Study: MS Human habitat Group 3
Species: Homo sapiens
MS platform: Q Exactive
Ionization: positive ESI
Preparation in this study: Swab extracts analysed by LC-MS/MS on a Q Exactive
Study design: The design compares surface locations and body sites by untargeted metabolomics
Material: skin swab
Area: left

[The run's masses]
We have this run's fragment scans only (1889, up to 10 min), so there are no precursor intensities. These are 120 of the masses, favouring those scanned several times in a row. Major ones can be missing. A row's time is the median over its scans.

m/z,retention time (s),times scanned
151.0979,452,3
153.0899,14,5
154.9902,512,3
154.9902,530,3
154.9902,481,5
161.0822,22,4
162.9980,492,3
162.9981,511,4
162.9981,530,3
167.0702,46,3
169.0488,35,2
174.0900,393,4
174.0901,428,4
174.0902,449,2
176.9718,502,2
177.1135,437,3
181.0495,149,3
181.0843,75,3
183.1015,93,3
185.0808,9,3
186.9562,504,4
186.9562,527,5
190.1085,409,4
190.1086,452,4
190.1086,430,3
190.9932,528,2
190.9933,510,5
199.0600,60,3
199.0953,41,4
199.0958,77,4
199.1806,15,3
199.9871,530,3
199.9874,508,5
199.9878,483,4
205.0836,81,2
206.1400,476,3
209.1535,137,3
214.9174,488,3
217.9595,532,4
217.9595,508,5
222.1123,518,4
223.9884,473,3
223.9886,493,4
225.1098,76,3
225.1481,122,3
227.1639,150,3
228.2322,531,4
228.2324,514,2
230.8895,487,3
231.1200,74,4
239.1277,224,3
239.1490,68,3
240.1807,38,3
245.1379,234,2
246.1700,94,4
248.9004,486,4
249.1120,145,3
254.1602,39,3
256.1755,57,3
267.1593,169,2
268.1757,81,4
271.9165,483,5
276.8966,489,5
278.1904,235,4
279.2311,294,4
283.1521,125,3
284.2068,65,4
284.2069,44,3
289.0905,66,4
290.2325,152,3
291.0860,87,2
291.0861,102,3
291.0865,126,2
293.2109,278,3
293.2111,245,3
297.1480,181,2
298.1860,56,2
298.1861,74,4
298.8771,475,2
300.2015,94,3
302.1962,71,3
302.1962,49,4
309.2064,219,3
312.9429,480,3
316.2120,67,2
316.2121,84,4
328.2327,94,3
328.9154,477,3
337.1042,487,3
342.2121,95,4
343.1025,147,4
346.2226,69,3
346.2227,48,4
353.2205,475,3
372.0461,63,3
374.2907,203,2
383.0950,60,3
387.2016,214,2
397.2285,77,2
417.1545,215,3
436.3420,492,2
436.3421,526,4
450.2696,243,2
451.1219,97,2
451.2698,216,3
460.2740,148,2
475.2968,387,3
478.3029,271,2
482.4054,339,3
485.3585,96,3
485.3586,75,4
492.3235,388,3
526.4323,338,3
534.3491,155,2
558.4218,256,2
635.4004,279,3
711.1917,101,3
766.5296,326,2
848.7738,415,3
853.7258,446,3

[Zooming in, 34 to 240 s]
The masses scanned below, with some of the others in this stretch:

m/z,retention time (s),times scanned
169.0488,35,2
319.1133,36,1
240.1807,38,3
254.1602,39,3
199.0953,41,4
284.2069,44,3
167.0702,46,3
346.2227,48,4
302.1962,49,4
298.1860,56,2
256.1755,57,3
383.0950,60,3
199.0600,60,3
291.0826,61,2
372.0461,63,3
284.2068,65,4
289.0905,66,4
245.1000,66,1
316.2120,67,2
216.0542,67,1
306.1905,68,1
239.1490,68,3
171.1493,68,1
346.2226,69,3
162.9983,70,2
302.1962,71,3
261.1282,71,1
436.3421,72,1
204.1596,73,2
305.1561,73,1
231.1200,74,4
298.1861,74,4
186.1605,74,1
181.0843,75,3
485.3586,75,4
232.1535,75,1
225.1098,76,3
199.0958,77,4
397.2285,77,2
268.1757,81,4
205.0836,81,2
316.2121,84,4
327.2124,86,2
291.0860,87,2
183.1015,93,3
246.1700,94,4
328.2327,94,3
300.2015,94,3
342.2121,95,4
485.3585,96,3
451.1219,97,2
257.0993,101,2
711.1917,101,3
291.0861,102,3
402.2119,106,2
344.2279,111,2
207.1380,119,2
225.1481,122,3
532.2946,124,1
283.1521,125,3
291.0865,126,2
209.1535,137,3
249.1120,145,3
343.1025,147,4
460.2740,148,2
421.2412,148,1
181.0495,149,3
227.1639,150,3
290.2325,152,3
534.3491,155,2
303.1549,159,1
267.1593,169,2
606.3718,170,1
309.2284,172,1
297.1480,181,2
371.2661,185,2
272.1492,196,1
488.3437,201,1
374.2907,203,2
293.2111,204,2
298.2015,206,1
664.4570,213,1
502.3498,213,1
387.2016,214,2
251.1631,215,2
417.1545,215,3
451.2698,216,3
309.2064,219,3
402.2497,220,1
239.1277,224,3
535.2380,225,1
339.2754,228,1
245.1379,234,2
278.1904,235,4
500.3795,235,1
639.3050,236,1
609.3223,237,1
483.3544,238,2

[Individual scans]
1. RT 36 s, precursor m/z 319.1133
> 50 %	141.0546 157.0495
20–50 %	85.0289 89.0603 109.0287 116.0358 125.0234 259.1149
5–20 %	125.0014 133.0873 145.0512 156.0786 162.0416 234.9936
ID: Ion C10H24O9P+, likely [M+H]+ of C10H23O9P; structure open.
Possible structures for C10H23O9P [M+H]+ (probability):
O=P(O)(O)OCCOCCOCCOCCOCCO (in silico), p=0.21
none of these, p=0.79
Peak formulas, by exact mass:
m/z 85.0289 C4H5O2+
m/z 89.0603 C4H9O2+
m/z 109.0287 C6H5O2+
m/z 125.0234 C6H5O3+
m/z 141.0546 C7H9O3+
m/z 157.0495 C7H9O4+

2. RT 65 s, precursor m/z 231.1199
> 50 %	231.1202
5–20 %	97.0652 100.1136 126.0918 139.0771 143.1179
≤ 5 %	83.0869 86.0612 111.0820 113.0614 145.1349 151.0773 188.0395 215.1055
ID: Best ion formula, uncertain: C9H20NaO5+. This ion alone may not settle the call.

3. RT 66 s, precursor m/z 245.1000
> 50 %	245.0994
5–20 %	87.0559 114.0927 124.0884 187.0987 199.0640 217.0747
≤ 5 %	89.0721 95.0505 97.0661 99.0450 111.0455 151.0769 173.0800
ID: Fragments with one fitting formula: 87.0559 C3H7N2O+. No formula scored well. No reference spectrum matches.

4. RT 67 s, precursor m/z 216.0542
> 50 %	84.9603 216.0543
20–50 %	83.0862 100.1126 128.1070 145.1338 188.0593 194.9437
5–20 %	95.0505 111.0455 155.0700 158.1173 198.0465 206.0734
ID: Mass differences fit CO to 188.0593. Fragments with one fitting formula: 83.0862 C6H11+. No formula scored well. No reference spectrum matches.

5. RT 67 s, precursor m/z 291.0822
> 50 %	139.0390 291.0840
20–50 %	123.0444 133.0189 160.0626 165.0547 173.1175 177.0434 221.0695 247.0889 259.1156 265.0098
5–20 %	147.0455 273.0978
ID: Fragments with one fitting formula: 139.0390 C7H7O3+. No formula scored well. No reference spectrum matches.

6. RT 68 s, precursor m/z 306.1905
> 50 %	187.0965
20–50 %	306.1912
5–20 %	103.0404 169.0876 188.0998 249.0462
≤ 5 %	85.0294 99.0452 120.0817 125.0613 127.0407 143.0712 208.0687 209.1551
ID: Candidate ion formulas, none certain: C14H28NO6+ 0.18. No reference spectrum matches.

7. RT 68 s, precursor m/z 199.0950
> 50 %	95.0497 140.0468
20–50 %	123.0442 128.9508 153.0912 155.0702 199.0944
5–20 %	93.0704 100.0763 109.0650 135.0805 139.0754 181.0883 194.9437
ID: Fragments with one fitting formula: 135.0805 C9H11O+, 123.0442 C7H7O2+, 109.0650 C7H9O+, 95.0497 C6H7O+, 93.0704 C7H9+. No formula scored well. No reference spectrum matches.

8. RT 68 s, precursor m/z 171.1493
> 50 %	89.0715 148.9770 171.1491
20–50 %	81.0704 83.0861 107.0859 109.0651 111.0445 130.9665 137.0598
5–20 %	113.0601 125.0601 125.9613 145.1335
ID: Best ion formula, uncertain: C9H19N2O+. This spectrum alone may not be enough to confirm it.

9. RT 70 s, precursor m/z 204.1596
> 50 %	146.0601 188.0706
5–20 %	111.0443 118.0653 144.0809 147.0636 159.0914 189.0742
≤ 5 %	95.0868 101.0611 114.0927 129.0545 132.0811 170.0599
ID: Best ion formula, uncertain: C10H22NO3+. This spectrum alone may not be enough to confirm it. Much of the strong signal is not assigned to this ion.

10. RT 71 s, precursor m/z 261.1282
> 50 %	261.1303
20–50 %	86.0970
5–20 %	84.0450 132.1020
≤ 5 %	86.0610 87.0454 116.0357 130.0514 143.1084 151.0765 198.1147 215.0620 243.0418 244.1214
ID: Fragments with one fitting formula: 132.1020 C6H14NO2+, 86.0970 C5H12N+, 84.0450 C4H6NO+. Commonly read as 86.0970 (leucine or isoleucine immonium), 84.0450 (glutamate or glutamine fragment), though other structures fit. No formula scored well. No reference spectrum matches.

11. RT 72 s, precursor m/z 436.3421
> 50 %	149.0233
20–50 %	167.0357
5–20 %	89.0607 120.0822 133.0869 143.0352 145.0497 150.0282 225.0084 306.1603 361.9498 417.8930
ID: Best ion formula, uncertain: C26H46NO4+. This scan alone may not settle the call.
Possible structures for C26H42O4 [M+NH4]+ (probability):
Dinonyl phthalate, CCCCCCCCCOC(=O)c1ccccc1C(=O)OCCCCCCCCC, p=0.16
Octyl decyl phthalate, CCCCCCCCCCOC(=O)c1ccccc1C(=O)OCCCCCCCC, p=0.06
bis(2-ethylheptyl) benzene-1,2-dicarboxylate, CCCCCC(CC)COC(=O)c1ccccc1C(=O)OCC(CC)CCCCC, p=0.03
2-octadecoxycarbonylbenzoic acid, CCCCCCCCCCCCCCCCCCOC(=O)c1ccccc1C(=O)O, p=0.03
none of these, p=0.72
Peak formulas, by exact mass:
m/z 145.0497 C6H9O4+
m/z 149.0233 C8H5O3+

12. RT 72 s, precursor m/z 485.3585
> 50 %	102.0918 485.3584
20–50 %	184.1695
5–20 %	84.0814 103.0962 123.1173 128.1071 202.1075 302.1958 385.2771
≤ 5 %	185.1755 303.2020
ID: Likely CC1(C)CC(OC(=O)CCC(=O)OC2CC(C)(C)N(CCO)C(C)(C)C2)CC(C)(C)N1CCO (C26H48N2O6, [M+H]+). Likely class: Piperidines.
Possible structures for C26H48N2O6 [M+H]+ (probability):
CC1(C)CC(OC(=O)CCC(=O)OC2CC(C)(C)N(CCO)C(C)(C)C2)CC(C)(C)N1CCO, p=0.71
CCON1C(C)(C)CC(OC(=O)CCC(=O)OC2CC(C)(C)N(OCC)C(C)(C)C2)CC1(C)C, p=0.04
none of these, p=0.25
Peak formulas, by exact mass:
m/z 84.0814 C5H10N+ tetrahydropyridinium (piperidine type)
m/z 102.0918 C5H12NO+
m/z 123.1173 C9H15+
m/z 128.1071 C7H14NO+
m/z 184.1695 C11H22NO+ (piece *C1CC(C)(C)N(CCO)C(C)(C)C1)
m/z 202.1075 C9H16NO4+
m/z 302.1958 C15H28NO5+ (piece *OC(=O)CCC(=O)OC1CC(C)(C)N(CCO)C(C)(C)C1)
m/z 485.3584 C26H49N2O6+ (precursor)

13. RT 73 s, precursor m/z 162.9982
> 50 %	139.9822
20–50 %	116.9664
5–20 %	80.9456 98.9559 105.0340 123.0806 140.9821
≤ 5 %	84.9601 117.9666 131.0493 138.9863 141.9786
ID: Reads as inorganic or metal-containing ion.

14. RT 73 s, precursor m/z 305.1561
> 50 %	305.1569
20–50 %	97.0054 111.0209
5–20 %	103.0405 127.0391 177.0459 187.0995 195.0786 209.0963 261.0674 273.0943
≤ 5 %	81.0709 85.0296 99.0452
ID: Tentatively Hexaethylene glycol, OCCOCCOCCOCCOCCOCCO (C12H26O7, [M+Na]+). This ion alone may not settle the call.
Peak formulas, by exact mass:
m/z 81.0709 C6H9+
m/z 127.0391 C6H7O3+
m/z 305.1569 C12H26NaO7+ (precursor)

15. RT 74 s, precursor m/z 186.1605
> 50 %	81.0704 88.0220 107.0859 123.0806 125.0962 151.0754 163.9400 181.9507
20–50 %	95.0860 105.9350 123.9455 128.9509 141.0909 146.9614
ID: Fragments with one fitting formula: 125.0962 C8H13O+, 95.0860 C7H11+, 81.0704 C6H9+. No formula scored well. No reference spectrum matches.

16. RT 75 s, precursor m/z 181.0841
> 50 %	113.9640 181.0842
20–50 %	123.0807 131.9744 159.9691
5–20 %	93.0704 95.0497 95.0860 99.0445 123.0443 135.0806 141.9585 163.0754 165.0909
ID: Fragments with one fitting formula: 123.0443 C7H7O2+, 99.0445 C5H7O2+, 95.0860 C7H11+. No formula scored well. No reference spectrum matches.

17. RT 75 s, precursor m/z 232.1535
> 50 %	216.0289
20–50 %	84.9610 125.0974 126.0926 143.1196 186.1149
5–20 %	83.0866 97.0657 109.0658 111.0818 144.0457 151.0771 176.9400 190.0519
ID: Best ion formula, uncertain: C11H22NO4+. This spectrum alone may not be enough to confirm it. Much of the strong signal is not assigned to this ion.

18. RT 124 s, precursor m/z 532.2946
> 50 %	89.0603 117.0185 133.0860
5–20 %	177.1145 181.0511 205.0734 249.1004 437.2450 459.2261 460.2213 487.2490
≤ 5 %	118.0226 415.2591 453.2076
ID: Best ion formula, uncertain: C22H46NO13+. This spectrum alone may not be enough to confirm it.
Peak formulas, by exact mass:
m/z 89.0603 C4H9O2+
m/z 117.0185 C4H5O4+
m/z 177.1145 C11H15NO+•
m/z 205.0734 C11H11NO3+•
m/z 249.1004 C13H15NO4+•

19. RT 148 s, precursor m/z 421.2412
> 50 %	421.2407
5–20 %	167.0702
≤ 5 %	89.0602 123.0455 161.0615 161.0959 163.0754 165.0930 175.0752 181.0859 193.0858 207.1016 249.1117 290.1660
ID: Ion C18H38NaO9+, likely [M+Na]+ of C18H38O9; structure open. Likely class: Organooxygen compounds. This ion alone may not settle the call.
Peak formulas, by exact mass:
m/z 89.0602 C4H9O2+
m/z 161.0959 C11H13O+
m/z 163.0754 C10H11O2+
m/z 167.0702 C9H11O3+
m/z 175.0752 C11H11O2+
m/z 181.0859 C10H13O3+
m/z 193.0858 C11H13O3+
m/z 207.1016 C12H15O3+
m/z 421.2407 C18H38NaO9+ (precursor)

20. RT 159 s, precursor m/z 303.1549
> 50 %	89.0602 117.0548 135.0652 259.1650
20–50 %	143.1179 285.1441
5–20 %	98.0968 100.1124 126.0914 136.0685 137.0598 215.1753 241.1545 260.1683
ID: The ion is C13H23N2O6+.
Peak formulas, by exact mass:
m/z 89.0602 C4H9O2+
m/z 98.0968 C6H12N+
m/z 100.1124 C6H14N+
m/z 117.0548 C5H9O3+
m/z 126.0914 C7H12NO+
m/z 135.0652 C5H11O4+
m/z 137.0598 C8H9O2+
m/z 143.1179 C7H15N2O+
m/z 215.1753 C11H23N2O2+ (C2O4 lost)
m/z 241.1545 C12H21N2O3+ (CH2O3 lost)
m/z 259.1650 C12H23N2O4+ (CO2 lost)
m/z 285.1441 C13H21N2O5+ (H2O lost)

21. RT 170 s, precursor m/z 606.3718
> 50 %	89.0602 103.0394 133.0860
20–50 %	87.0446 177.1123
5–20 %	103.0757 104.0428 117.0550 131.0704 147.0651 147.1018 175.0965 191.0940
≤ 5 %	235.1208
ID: Ion C26H56NO14+, likely [M+NH4]+ of C26H52O14; structure open.
Possible structures for C26H52O14 [M+NH4]+ (probability):
CCOC(=O)COCCOCCOCCOCCOCCOCCOCCOCCOCCOCCOCCO (in silico), p=0.11
COC(=O)CCOCCOCCOCCOCCOCCOCCOCCOCCOCCOCCOCCO, p=0.06
none of these, p=0.83
Peak formulas, by exact mass:
m/z 87.0446 C4H7O2+
m/z 89.0602 C4H9O2+
m/z 103.0394 C4H7O3+
m/z 103.0757 C5H11O2+
m/z 117.0550 C5H9O3+
m/z 131.0704 C6H11O3+
m/z 147.0651 C6H11O4+
m/z 147.1018 C7H15O3+
m/z 175.0965 C8H15O4+
m/z 177.1123 C8H17O4+

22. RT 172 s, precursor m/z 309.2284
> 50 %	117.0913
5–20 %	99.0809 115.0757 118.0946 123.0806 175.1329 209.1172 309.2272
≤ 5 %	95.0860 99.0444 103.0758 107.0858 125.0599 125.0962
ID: Ion C15H33O6+, likely [M+H]+ of C15H32O6; structure open. Likely class: Organooxygen compounds.
Possible structures for C15H32O6 [M+H]+ (probability):
OCCCOCCCOCCCOCCCOCCCO, p=0.09
PPG (5), CC(O)COC(C)COC(C)COC(C)COC(C)CO, p=0.05
none of these, p=0.86
Peak formulas, by exact mass:
m/z 95.0860 C7H11+
m/z 99.0444 C5H7O2+
m/z 99.0809 C6H11O+
m/z 103.0758 C5H11O2+
m/z 107.0858 C8H11+
m/z 115.0757 C6H11O2+
m/z 117.0913 C6H13O2+
m/z 123.0806 C8H11O+
m/z 125.0599 C7H9O2+
m/z 125.0962 C8H13O+
m/z 175.1329 C9H19O3+
m/z 309.2272 C15H33O6+ (precursor)

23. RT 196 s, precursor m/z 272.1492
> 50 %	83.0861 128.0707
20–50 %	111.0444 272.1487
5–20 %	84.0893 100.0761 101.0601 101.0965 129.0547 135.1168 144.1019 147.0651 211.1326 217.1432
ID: Best ion formula, uncertain: C13H22NO5+.
Peak formulas, by exact mass:
m/z 83.0861 C6H11+
m/z 100.0761 C5H10NO+
m/z 101.0601 C5H9O2+
m/z 101.0965 C6H13O+
m/z 111.0444 C6H7O2+
m/z 128.0707 C6H10NO2+
m/z 129.0547 C6H9O3+
m/z 135.1168 C10H15+
m/z 144.1019 C7H14NO2+
m/z 147.0651 C6H11O4+
m/z 211.1326 C12H19O3+ (CH3NO2 lost)
m/z 217.1432 C11H21O4+ (C2HNO lost)
m/z 272.1487 C13H22NO5+ (precursor)

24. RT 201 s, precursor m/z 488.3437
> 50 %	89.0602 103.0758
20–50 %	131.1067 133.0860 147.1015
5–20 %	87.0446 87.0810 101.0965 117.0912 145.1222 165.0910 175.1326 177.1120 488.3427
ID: Ion C22H50NO10+, likely [M+NH4]+ of C22H46O10; structure open.
Possible structures for C22H46O10 [M+NH4]+ (probability):
CCCOCCOCCOCCOCCOCCOCCOCCOCCOCCOC, p=0.49
COCCOCCOCCOCCOCCOCCOCCOCCOCCOC(C)C, p=0.14
none of these, p=0.37
Peak formulas, by exact mass:
m/z 87.0446 C4H7O2+
m/z 87.0810 C5H11O+
m/z 89.0602 C4H9O2+
m/z 101.0965 C6H13O+
m/z 103.0758 C5H11O2+
m/z 117.0912 C6H13O2+
m/z 131.1067 C7H15O2+
m/z 145.1222 C8H17O2+
m/z 147.1015 C7H15O3+
m/z 165.0910 C10H13O2+
m/z 175.1326 C9H19O3+
m/z 177.1120 C8H17O4+
m/z 488.3427 C22H50NO10+ (precursor)

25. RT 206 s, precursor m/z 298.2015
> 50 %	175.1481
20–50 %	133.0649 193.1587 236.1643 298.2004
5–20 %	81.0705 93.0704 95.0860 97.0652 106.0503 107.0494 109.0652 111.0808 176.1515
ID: Best ion formula, uncertain: C16H28NO4+.
Peak formulas, by exact mass:
m/z 81.0705 C6H9+
m/z 93.0704 C7H9+
m/z 95.0860 C7H11+
m/z 97.0652 C6H9O+
m/z 106.0503 C3H8NO3+
m/z 107.0494 C7H7O+
m/z 109.0652 C7H9O+
m/z 111.0808 C7H11O+
m/z 133.0649 C9H9O+
m/z 175.1481 C13H19+
m/z 193.1587 C13H21O+
m/z 236.1643 C14H22NO2+ (C2H6O2 lost)
m/z 298.2004 C16H28NO4+ (precursor)

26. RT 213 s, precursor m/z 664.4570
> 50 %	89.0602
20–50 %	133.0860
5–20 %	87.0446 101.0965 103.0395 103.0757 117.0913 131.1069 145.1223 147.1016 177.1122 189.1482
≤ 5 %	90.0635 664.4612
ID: Fragments with one fitting formula: 147.1016 C7H15O3+, 145.1223 C8H17O2+, 131.1069 C7H15O2+, 117.0913 C6H13O2+, 103.0757 C5H11O2+, 103.0395 C4H7O3+, 101.0965 C6H13O+, 89.0602 C4H9O2+, 87.0446 C4H7O2+. Commonly read as 89.0602 (polyethylene glycol unit), though other structures fit. No formula scored well. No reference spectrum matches.

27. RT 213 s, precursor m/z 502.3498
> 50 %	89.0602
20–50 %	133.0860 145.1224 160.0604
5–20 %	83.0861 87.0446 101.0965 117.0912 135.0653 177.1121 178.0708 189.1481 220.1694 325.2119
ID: Fragments with one fitting formula: 145.1224 C8H17O2+, 117.0912 C6H13O2+, 101.0965 C6H13O+, 89.0602 C4H9O2+, 87.0446 C4H7O2+, 83.0861 C6H11+. Commonly read as 89.0602 (polyethylene glycol unit), though other structures fit. No formula scored well. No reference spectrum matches.

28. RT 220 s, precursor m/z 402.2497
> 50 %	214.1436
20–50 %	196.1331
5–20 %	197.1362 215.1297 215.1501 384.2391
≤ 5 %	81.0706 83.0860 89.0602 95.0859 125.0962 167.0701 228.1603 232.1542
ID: Ion C20H36NO7+, likely [M+H]+ of C20H35NO7; structure open.
Possible structures for C20H35NO7 [M+H]+ (probability):
O=C(O)CCCCCCCC(=O)NCCOC(=O)CCCCCCCC(=O)O (in silico), p=0.14
none of these, p=0.86
Peak formulas, by exact mass:
m/z 95.0859 C7H11+
m/z 196.1331 C11H18NO2+
m/z 214.1436 C11H20NO3+
m/z 232.1542 C11H22NO4+
m/z 384.2391 C20H34NO6+ (H2O lost)

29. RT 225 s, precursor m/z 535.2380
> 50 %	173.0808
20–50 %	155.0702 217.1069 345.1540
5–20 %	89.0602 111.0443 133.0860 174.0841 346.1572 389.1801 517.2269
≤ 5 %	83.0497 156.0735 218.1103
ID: Ion C24H39O13+, likely [M+H]+ of C24H38O13; structure open. Likely class: Carboxylic acids and derivatives.
Possible structures for C24H38O13 [M+H]+ (probability):
O=C(O)CCCCC(=O)OCCOCCOC(=O)CCCCC(=O)OCCOC(=O)CCCCC(=O)O (in silico), p=0.10
none of these, p=0.90
Peak formulas, by exact mass:
m/z 83.0497 C5H7O+
m/z 89.0602 C4H9O2+
m/z 111.0443 C6H7O2+
m/z 155.0702 C8H11O3+
m/z 173.0808 C8H13O4+
m/z 217.1069 C10H17O5+
m/z 345.1540 C16H25O8+
m/z 389.1801 C18H29O9+
m/z 517.2269 C24H37O12+ (H2O lost)

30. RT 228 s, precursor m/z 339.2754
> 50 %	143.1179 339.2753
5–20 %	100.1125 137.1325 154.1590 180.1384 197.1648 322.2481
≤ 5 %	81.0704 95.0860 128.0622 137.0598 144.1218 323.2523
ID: Ion C18H35N4O2+, likely [M+H]+ of C18H34N4O2; structure open.
Possible structures for C18H34N4O2 [M+H]+ (probability):
CC1(C)CC(N=C=O)CC(C)(CNC(=O)NCCCCCCN)C1 (in silico), p=0.20
none of these, p=0.80
Peak formulas, by exact mass:
m/z 81.0704 C6H9+
m/z 95.0860 C7H11+
m/z 100.1125 C6H14N+
m/z 137.0598 C8H9O2+
m/z 137.1325 C10H17+
m/z 143.1179 C7H15N2O+
m/z 154.1590 C10H20N+
m/z 180.1384 C11H18NO+
m/z 197.1648 C11H21N2O+
m/z 322.2481 C18H32N3O2+ (NH3 lost)
m/z 339.2753 C18H35N4O2+ (precursor)

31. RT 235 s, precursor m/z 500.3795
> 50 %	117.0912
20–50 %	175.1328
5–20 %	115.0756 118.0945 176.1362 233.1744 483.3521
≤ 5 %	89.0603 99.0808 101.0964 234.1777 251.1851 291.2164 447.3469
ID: Likely PPG (8), CC(O)COC(C)COC(C)COC(C)COC(C)COC(C)COC(C)COC(C)CO (C24H50O9, [M+NH4]+). Likely class: Organooxygen compounds.
Possible structures for C24H50O9 [M+NH4]+ (probability):
PPG (8), CC(O)COC(C)COC(C)COC(C)COC(C)COC(C)COC(C)COC(C)CO, p=0.77
OCCCOCCCOCCCOCCCOCCCOCCCOCCCOCCCO, p=0.05
CC(O)COC(C)COC(C)COC(C)COCC(C)OCC(C)OCC(C)OCC(C)O, p=0.04
none of these, p=0.14
Peak formulas, by exact mass:
m/z 99.0808 C6H11O+
m/z 101.0964 C6H13O+
m/z 115.0756 C6H11O2+
m/z 117.0912 C6H13O2+
m/z 175.1328 C9H19O3+
m/z 233.1744 C12H25O4+
m/z 483.3521 C24H51O9+ (NH3 lost)

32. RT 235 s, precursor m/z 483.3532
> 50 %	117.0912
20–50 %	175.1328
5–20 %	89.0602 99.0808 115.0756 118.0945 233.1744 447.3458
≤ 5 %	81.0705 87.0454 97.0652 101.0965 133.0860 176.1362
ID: Appears at about the same time as scan 31, and the two masses fit one molecule, C24H50O9, as [M+NH4]+ there and [M+H]+ here. So this ion is probably C24H51O9+.
Peak formulas, by exact mass:
m/z 89.0602 C4H9O2+
m/z 99.0808 C6H11O+
m/z 115.0756 C6H11O2+
m/z 117.0912 C6H13O2+
m/z 175.1328 C9H19O3+
m/z 233.1744 C12H25O4+

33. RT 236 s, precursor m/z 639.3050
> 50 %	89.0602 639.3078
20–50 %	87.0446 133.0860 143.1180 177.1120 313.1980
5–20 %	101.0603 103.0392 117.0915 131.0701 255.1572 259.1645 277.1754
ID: Fragments with one fitting formula: 143.1180 C7H15N2O+, 117.0915 C6H13O2+, 103.0392 C4H7O3+, 101.0603 C5H9O2+, 89.0602 C4H9O2+, 87.0446 C4H7O2+. Commonly read as 89.0602 (polyethylene glycol unit), though other structures fit. No formula scored well. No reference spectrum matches.

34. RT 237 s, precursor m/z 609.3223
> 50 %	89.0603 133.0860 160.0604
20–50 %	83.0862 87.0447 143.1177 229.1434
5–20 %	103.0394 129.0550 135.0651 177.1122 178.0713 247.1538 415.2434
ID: Fragments with one fitting formula: 129.0550 C6H9O3+, 103.0394 C4H7O3+, 89.0603 C4H9O2+, 87.0447 C4H7O2+, 83.0862 C6H11+. Commonly read as 89.0603 (polyethylene glycol unit), though other structures fit. No formula scored well. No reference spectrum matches.

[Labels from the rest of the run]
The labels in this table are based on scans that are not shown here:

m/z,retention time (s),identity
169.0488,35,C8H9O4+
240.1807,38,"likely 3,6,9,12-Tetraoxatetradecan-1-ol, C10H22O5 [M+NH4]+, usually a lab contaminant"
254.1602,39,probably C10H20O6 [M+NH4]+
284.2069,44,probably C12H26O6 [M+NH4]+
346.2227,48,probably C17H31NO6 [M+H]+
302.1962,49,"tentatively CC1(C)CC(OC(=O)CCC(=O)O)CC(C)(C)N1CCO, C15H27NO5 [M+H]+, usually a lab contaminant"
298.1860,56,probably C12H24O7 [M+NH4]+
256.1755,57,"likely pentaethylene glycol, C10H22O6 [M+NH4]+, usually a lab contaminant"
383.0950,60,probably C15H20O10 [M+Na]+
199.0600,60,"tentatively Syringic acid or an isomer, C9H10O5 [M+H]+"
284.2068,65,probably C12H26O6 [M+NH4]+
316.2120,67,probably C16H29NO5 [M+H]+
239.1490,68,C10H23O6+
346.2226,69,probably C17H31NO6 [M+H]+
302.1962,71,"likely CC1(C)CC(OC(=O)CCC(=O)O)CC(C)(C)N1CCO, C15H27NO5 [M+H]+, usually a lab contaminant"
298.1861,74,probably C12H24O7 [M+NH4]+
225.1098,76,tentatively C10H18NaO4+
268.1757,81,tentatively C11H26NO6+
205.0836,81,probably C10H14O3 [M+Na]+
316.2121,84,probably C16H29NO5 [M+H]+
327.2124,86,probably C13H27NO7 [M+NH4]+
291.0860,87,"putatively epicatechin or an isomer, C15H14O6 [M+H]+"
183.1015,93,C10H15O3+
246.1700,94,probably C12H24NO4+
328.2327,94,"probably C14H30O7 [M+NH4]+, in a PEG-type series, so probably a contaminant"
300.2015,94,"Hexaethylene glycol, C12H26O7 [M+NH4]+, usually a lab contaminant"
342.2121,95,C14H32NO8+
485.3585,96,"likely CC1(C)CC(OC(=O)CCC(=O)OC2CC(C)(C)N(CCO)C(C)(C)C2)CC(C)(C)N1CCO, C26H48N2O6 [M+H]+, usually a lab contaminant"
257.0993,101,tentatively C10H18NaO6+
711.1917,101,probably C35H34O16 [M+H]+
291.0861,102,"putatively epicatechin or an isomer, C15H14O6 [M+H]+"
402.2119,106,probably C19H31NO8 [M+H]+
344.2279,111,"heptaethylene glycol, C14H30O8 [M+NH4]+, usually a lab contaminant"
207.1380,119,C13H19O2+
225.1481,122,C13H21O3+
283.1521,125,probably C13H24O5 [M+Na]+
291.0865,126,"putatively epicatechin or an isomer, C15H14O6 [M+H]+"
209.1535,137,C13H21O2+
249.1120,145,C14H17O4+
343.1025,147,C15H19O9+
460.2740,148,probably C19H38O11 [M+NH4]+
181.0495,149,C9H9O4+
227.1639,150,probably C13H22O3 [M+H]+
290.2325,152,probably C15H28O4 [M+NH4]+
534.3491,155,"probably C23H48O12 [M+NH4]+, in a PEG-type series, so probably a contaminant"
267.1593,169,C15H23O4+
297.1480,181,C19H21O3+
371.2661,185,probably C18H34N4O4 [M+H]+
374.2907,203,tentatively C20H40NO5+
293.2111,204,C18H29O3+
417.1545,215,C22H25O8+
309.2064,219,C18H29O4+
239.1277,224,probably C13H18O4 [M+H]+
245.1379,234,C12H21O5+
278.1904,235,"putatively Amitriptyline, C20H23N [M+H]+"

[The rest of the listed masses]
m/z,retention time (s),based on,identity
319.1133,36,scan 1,probably C10H23O9P [M+H]+
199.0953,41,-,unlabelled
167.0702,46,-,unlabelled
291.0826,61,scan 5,unlabelled
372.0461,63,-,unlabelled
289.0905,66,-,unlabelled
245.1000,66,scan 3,unlabelled
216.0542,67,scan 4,unlabelled
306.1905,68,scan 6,unlabelled
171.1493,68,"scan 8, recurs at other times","tentatively C9H19N2O+ (perhaps background, or a peak's tail)"
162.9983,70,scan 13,probably an inorganic or metal-containing ion
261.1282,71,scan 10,unlabelled
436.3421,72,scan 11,tentatively C26H46NO4+
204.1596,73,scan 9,tentatively C10H22NO3+ (the spectrum may be mixed)
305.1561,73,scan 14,"tentatively Hexaethylene glycol, C12H26O7 [M+Na]+, usually a lab contaminant"
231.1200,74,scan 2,tentatively C9H20NaO5+
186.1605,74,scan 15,unlabelled
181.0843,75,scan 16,unlabelled
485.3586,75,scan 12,"likely CC1(C)CC(OC(=O)CCC(=O)OC2CC(C)(C)N(CCO)C(C)(C)C2)CC(C)(C)N1CCO, C26H48N2O6 [M+H]+, usually a lab contaminant"
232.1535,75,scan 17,tentatively C11H22NO4+ (the spectrum may be mixed)
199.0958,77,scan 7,unlabelled
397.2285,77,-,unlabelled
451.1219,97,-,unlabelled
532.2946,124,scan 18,tentatively C22H46NO13+
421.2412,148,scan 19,probably C18H38O9 [M+Na]+
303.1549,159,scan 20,C13H23N2O6+
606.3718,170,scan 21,probably C26H52O14 [M+NH4]+
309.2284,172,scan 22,probably C15H32O6 [M+H]+
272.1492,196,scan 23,tentatively C13H22NO5+
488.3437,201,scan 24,"probably C22H46O10 [M+NH4]+, in a PEG-type series, so probably a contaminant"
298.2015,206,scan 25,tentatively C16H28NO4+
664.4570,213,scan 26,unlabelled
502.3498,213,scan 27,unlabelled
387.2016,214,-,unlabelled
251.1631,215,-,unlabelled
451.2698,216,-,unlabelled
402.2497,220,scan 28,probably C20H35NO7 [M+H]+
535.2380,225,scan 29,probably C24H38O13 [M+H]+
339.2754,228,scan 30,probably C18H34N4O2 [M+H]+
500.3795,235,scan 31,"likely PPG (8), C24H50O9 [M+NH4]+, usually a lab contaminant"
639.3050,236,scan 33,unlabelled
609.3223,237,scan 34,unlabelled
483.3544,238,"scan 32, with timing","probably [M+H]+ of the molecule that gives 500.3795 (likely PPG (8)), usually a lab contaminant"

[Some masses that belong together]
- At 235 s, 2 masses probably come from one molecule, likely PPG (8) (C24H50O9), usually a lab contaminant: 500.3795 [M+NH4]+ and 483.3544 [M+H]+.